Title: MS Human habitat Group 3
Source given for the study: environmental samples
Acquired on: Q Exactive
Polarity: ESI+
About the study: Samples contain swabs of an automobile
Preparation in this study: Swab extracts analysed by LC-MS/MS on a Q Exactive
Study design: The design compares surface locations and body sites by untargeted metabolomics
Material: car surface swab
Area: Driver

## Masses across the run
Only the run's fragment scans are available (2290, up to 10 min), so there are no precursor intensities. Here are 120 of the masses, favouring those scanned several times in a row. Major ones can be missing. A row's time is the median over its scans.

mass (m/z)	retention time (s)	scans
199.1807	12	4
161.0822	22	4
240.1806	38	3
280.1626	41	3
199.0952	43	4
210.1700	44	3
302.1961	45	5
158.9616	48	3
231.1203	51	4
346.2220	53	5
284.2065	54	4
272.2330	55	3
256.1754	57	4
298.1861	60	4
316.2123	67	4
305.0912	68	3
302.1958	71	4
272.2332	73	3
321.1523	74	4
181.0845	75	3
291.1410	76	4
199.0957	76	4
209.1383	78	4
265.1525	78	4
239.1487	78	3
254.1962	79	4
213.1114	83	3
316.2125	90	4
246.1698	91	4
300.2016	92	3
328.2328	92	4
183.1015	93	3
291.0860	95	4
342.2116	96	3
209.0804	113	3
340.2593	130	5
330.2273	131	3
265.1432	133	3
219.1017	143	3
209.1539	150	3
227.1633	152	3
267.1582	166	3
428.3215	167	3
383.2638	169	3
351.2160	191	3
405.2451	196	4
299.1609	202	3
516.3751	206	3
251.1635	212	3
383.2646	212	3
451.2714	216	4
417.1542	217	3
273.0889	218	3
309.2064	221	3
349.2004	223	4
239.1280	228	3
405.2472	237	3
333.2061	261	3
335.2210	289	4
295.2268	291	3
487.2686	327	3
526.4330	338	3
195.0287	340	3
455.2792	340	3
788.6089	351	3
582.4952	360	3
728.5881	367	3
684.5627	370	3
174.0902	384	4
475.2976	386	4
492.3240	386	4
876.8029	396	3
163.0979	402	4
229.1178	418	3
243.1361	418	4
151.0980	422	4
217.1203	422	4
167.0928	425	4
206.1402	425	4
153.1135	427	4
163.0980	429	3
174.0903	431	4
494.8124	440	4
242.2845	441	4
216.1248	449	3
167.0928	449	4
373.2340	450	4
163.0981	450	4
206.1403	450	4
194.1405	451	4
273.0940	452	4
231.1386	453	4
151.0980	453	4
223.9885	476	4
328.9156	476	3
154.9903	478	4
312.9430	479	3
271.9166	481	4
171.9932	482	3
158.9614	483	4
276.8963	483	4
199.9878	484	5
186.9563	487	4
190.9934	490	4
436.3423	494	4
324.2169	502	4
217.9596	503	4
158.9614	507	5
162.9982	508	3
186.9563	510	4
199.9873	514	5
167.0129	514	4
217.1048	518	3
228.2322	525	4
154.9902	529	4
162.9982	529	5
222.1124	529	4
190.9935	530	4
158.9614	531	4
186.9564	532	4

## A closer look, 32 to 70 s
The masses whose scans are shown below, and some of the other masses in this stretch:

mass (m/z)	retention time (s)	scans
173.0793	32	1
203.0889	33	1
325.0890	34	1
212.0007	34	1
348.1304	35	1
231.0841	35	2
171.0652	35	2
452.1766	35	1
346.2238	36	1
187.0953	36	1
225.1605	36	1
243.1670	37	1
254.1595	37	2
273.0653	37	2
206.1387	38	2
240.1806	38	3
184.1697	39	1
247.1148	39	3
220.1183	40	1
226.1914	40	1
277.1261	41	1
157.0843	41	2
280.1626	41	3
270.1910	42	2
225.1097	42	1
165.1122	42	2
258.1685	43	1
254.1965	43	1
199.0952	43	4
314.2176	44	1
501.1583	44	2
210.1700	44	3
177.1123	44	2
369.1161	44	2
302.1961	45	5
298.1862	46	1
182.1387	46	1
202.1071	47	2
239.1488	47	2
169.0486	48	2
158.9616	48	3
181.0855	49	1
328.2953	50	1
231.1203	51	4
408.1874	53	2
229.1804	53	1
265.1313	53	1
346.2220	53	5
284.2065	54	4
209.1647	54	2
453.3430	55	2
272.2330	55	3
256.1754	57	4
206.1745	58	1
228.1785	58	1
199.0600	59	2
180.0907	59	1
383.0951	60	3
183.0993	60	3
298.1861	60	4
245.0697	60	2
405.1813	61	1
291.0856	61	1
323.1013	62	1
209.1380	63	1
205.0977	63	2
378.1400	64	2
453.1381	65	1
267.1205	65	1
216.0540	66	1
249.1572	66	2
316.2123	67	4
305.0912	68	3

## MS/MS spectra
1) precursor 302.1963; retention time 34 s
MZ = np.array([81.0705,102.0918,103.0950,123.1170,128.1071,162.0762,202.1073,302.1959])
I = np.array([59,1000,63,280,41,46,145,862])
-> [M+H]+ of C15H27NO5; a weak lead is CC1(C)CC(OC(=O)CCC(=O)O)CC(C)(C)N1CCO or something close to it.
Fragment ions:
81.0705: C6H9+
102.0918: C5H12NO+
123.1170: C9H15+
128.1071: C7H14NO+
162.0762: C6H12NO4+
202.1073: C9H16NO4+
302.1959: precursor

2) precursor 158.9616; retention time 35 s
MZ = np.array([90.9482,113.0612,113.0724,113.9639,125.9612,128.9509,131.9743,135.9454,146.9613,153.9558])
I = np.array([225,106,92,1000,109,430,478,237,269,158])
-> Likely salt cluster ion.

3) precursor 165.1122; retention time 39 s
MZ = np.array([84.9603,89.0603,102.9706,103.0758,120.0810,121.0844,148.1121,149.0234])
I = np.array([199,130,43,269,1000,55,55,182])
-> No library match. No formula scored well. By mass alone: 120.0810 C8H10N+, 103.0758 C5H11O2+, 89.0603 C4H9O2+.

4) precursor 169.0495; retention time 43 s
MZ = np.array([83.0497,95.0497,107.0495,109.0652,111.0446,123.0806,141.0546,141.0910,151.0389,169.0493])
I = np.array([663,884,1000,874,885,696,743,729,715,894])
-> The ion is C8H9O4+.
Fragment ions:
83.0497: C5H7O+
95.0497: C6H7O+
107.0495: C7H7O+
111.0446: C6H7O2+
141.0546: C7H9O3+
151.0389: C8H7O3+
169.0493: precursor

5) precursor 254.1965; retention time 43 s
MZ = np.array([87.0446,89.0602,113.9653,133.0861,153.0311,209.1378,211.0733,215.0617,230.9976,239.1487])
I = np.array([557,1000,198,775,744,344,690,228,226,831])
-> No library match. No formula scored well. Neutral losses: C2H7N to 209.1378.

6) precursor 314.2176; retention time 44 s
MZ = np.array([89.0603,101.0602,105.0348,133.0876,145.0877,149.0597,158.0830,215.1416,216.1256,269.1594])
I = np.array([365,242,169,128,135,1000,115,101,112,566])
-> Ion formula probably C13H32NO7+.
Fragment ions:
89.0603: C4H9O2+
101.0602: C5H9O2+
149.0597: C9H9O2+
269.1594: C11H25O7+

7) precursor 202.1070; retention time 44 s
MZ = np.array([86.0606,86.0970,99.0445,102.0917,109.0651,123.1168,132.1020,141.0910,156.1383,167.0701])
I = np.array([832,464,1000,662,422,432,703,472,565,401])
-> The ion is C9H16NO4+.
Fragment ions:
86.0606: C4H8NO+
86.0970: C5H12N+
99.0445: C5H7O2+
102.0917: C5H12NO+
109.0651: C7H9O+
132.1020: C6H14NO2+
141.0910: C8H13O2+
167.0701: C9H11O3+

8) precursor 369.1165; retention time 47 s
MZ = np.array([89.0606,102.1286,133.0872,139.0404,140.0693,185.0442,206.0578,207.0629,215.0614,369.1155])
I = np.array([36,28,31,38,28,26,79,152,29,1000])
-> Ion formula probably C15H22NaO9+.

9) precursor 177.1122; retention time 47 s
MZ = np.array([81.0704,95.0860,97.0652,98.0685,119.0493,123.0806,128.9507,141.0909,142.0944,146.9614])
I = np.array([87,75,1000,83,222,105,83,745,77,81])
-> C8H17O4+; most likely C8H16O4 as [M+H]+. No structure assigned.
Ranked candidates for C8H16O4 [M+H]+:
CC(O)C1(O)CCC(O)OC1C (in silico) (0.18)
2,3-Dihydropyrenophorolic acid, CC(O)CCC(O)CCC(=O)O (0.04)
none of these (0.78)
Fragment ions:
81.0704: C6H9+
95.0860: C7H11+
97.0652: C6H9O+
123.0806: C8H11O+
141.0909: C8H13O2+

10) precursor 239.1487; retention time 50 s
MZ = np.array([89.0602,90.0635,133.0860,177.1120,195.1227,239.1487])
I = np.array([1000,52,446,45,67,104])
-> The ion is C10H23O6+. Likely class: Organooxygen compounds. May be an in-source fragment.
Fragment ions:
89.0602: C4H9O2+
177.1120: C8H17O4+
195.1227: C8H19O5+
239.1487: precursor

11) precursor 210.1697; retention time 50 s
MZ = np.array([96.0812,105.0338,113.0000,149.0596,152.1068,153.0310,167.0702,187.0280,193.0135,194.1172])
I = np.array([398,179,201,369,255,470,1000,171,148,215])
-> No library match. No formula scored well.

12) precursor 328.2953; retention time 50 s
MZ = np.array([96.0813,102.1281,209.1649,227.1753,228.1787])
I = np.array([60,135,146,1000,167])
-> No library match. Ranked ion formulas (unconfirmed): C18H38N3O2+, score 0.50. By mass alone: 102.1281 C6H16N+, 96.0813 C6H10N+.

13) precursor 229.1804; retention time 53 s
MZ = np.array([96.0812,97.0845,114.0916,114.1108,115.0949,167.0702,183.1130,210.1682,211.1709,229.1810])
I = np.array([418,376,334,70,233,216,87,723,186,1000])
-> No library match. No formula scored well.

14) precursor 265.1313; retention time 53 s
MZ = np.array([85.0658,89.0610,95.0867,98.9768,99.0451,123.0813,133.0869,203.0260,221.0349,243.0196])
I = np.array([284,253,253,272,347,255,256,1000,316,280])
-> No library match. No formula scored well. By mass alone: 123.0813 C8H11O+.

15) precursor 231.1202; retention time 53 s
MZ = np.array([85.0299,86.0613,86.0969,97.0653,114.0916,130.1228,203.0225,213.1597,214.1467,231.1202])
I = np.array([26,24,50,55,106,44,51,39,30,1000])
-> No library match. No formula scored well. By mass alone: 114.0916 C6H12NO+, 86.0969 C5H12N+.

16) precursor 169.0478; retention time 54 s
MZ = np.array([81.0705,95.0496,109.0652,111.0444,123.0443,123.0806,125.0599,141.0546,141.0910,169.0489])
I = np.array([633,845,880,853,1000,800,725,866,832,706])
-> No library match. No formula scored well. By mass alone: 141.0546 C7H9O3+, 125.0599 C7H9O2+, 123.0443 C7H7O2+.

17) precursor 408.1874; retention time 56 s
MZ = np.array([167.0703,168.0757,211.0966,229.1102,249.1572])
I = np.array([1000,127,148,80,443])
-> The ion is C17H30NO10+.
Fragment ions:
167.0703: C9H11O3+
211.0966: C11H15O4+

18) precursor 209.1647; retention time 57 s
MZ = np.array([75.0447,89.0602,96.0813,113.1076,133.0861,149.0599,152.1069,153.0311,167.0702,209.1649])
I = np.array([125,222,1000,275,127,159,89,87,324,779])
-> Ion formula probably C12H21N2O+.
Fragment ions:
96.0813: C6H10N+
113.1076: C6H13N2+
152.1069: C9H14NO+
209.1649: precursor

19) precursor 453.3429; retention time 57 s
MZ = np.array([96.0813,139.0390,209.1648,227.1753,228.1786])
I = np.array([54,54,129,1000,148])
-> Ion formula probably C24H45N4O4+.
Fragment ions:
96.0813: C6H10N+
139.0390: C7H7O3+
209.1648: C12H21N2O+
227.1753: C12H23N2O2+

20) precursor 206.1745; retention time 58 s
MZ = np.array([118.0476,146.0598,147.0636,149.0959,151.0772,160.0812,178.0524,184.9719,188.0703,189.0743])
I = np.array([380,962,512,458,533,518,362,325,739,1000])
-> Ion formula probably C10H24NO3+. Much of the strong signal is not assigned to this ion.

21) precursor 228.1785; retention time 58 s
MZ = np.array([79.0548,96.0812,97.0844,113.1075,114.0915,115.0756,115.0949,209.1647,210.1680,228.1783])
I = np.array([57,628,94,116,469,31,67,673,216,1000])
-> The ion is C12H23N2O2+. What was isolated is the M+1 isotope of that ion.

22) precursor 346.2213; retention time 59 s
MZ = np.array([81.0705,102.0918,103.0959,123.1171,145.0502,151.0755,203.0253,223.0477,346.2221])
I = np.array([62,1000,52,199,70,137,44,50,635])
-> C17H32NO6+; most likely C17H31NO6 as [M+H]+. No structure assigned. A better scan would help confirm this.
Ranked candidates for C17H31NO6 [M+H]+:
CC1(C)CC(OC(=O)CCC(=O)OCCO)CC(C)(C)N1CCO (in silico) (0.13)
CC1(C)CC(OCCOC(=O)CCC(=O)O)CC(C)(C)N1CCO (in silico) (0.04)
none of these (0.83)
Fragment ions:
81.0705: C6H9+
102.0918: C5H12NO+
123.1171: C9H15+
145.0502: C6H9O4+
151.0755: C9H11O2+
346.2221: precursor

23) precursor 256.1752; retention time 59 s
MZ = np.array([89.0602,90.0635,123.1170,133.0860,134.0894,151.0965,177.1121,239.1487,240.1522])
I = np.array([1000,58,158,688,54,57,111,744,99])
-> pentaethylene glycol, OCCOCCOCCOCCOCCO; C10H22O6, [M+NH4]+. No standard was run. Likely class: Organooxygen compounds.
Ranked candidates for C10H22O6 [M+NH4]+:
pentaethylene glycol, OCCOCCOCCOCCOCCO (0.90)
none of these (0.10)
Fragment ions:
89.0602: C4H9O2+ from *CCOCCO
123.1170: C9H15+
151.0965: C6H15O4+ from *OCCOCCOCCO
177.1121: C8H17O4+ from *CCOCCOCCOCCO
239.1487: C10H23O6+

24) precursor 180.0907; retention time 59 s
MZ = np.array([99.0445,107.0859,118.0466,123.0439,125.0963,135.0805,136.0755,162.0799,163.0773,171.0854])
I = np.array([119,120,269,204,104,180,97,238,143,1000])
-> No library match. No formula scored well. Neutral losses: H2O to 162.0799. By mass alone: 135.0805 C9H11O+, 107.0859 C8H11+.

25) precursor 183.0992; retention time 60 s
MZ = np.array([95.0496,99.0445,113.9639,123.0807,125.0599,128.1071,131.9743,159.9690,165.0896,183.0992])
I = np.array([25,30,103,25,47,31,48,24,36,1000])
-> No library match. No formula scored well. Neutral losses: H2O to 165.0896. By mass alone: 125.0599 C7H9O2+.

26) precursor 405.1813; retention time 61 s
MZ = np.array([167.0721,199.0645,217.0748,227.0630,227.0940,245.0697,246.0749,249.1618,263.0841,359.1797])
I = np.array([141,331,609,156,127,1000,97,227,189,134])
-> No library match. Ranked ion formulas (unconfirmed): C21H26FN2O5+, score 0.40.

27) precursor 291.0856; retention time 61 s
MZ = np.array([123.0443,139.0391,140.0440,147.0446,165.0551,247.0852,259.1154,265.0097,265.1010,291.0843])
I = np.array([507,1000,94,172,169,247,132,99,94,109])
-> C15H15O6+; most likely C15H14O6 as [M+H]+. No structure assigned. A better scan would help confirm this.
Ranked candidates for C15H14O6 [M+H]+:
epicatechin, Oc1cc(O)c2c(c1)OC(c1ccc(O)c(O)c1)C(O)C2 (0.24)
3`,4,4`,5,7-Pentahydroxyflavan, Oc1cc(O)c2c(c1)OC(c1ccc(O)c(O)c1)CC2O (0.03)
2-(2,3-dihydroxyphenyl)-3,4-dihydro-2H-chromene-3,5,7-triol, Oc1cc(O)c2c(c1)OC(c1cccc(O)c1O)C(O)C2 (0.03)
none of these (0.70)
Fragment ions:
123.0443: C7H7O2+
139.0391: C7H7O3+
147.0446: C9H7O2+
165.0551: C9H9O3+
291.0843: precursor

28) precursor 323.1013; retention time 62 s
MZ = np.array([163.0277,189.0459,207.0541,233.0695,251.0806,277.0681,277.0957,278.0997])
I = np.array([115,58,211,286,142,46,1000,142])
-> Likely metal adduct ion.

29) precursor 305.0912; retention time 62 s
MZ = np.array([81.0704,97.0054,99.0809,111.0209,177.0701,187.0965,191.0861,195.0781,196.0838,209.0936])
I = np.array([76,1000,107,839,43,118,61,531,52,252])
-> Ion formula probably C9H23O7P2+.
Fragment ions:
81.0704: C6H9+
97.0054: CH6O3P+
99.0809: C6H11O+
111.0209: C2H8O3P+
187.0965: C9H15O4+
195.0781: C7H16O4P+
209.0936: C8H18O4P+

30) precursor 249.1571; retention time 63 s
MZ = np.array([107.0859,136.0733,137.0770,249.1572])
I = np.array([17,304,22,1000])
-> The ion is C12H22N2NaO2+.
Fragment ions:
107.0859: C8H11+
136.0733: C6H11NNaO+
249.1572: precursor

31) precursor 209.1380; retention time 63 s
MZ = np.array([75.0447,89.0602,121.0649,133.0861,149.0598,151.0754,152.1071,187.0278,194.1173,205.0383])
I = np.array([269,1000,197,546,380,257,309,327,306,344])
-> C9H21O5+; most likely C9H20O5 as [M+H]+. No structure assigned.

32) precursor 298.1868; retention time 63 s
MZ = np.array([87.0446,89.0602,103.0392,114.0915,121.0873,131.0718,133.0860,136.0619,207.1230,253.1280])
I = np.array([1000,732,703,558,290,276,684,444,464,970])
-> Ion formula probably C12H28NO7+.
Fragment ions:
87.0446: C4H7O2+
89.0602: C4H9O2+
103.0392: C4H7O3+
207.1230: C9H19O5+
253.1280: C10H21O7+

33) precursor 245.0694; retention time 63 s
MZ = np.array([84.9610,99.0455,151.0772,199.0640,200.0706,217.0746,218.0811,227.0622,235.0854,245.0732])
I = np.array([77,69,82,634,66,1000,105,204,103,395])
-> Likely metal adduct ion.

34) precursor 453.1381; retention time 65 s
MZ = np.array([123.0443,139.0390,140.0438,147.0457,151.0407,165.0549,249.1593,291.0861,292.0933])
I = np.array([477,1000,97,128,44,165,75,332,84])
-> [M+H]+ of C21H24O11; a weak lead is Catechin 7-O-glucopyranoside, OCC1OC(Oc2cc(O)c3c(c2)OC(c2ccc(O)c(O)c2)C(O)C3)C(O)C(O)C1O or something close to it.
Fragment ions:
123.0443: C7H7O2+
139.0390: C7H7O3+
165.0549: C9H9O3+
291.0861: C15H15O6+

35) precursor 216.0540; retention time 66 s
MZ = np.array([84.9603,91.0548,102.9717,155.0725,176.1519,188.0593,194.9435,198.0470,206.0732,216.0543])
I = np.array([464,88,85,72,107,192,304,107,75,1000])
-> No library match. No formula scored well. Neutral losses: CO to 188.0593.

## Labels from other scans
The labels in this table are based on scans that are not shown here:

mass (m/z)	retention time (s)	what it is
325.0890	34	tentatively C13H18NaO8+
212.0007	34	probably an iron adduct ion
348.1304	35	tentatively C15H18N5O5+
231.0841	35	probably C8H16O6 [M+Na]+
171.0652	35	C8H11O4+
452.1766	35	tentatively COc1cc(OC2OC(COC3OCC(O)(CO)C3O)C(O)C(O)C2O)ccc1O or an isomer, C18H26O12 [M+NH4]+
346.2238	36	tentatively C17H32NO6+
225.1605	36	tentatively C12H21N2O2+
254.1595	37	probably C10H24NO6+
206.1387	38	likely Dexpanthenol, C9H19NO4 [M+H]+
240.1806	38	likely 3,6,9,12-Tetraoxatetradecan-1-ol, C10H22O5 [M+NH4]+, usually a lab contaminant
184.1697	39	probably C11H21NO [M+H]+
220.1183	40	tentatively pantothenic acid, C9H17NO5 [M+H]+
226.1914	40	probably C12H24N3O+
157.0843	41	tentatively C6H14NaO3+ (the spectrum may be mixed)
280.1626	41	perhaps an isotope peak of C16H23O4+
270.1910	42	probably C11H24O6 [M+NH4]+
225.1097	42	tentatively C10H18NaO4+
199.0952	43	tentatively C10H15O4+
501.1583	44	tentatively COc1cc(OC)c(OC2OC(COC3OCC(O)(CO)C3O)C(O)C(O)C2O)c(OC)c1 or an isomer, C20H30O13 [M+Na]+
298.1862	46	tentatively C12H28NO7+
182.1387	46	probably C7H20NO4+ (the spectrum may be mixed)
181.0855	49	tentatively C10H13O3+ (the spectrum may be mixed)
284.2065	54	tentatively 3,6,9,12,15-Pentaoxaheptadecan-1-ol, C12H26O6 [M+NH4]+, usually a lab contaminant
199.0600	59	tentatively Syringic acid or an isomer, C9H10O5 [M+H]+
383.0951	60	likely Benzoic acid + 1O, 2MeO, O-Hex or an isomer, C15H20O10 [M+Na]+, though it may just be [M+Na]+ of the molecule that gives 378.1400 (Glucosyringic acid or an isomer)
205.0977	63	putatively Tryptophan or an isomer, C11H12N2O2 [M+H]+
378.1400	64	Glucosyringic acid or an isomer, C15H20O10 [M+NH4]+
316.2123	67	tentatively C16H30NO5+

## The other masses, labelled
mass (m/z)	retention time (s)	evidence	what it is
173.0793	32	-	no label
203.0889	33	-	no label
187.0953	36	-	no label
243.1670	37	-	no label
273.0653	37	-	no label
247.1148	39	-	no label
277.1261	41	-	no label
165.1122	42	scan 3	no label
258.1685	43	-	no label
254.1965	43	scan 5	no label
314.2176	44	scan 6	tentatively C13H32NO7+
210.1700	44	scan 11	no label
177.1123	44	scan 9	probably C8H16O4 [M+H]+
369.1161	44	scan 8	tentatively C15H22NaO9+
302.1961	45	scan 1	tentatively CC1(C)CC(OC(=O)CCC(=O)O)CC(C)(C)N1CCO or an isomer, C15H27NO5 [M+H]+, usually a lab contaminant
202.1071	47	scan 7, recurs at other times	C9H16NO4+ (perhaps background, or a peak's tail)
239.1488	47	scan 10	C10H23O6+
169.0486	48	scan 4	C8H9O4+
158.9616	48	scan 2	probably a salt cluster ion
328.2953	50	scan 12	no label
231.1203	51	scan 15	no label
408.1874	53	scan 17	C17H30NO10+
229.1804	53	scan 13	no label
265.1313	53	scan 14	no label
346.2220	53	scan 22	probably C17H31NO6 [M+H]+
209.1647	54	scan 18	tentatively C12H21N2O+
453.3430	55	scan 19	tentatively C24H45N4O4+
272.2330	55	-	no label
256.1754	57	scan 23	pentaethylene glycol, C10H22O6 [M+NH4]+, usually a lab contaminant
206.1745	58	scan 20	tentatively C10H24NO3+ (the spectrum may be mixed)
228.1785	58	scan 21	perhaps an isotope peak of C12H23N2O2+
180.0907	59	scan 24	no label
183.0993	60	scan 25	no label
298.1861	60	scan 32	tentatively C12H28NO7+
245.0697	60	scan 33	probably a metal adduct ion
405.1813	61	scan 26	no label
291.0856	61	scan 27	probably C15H14O6 [M+H]+
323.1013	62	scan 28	probably a metal adduct ion
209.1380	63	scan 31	probably C9H20O5 [M+H]+
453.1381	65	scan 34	tentatively Catechin 7-O-glucopyranoside or an isomer, C21H24O11 [M+H]+
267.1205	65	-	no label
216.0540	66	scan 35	no label
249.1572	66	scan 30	C12H22N2NaO2+
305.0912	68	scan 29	tentatively C9H23O7P2+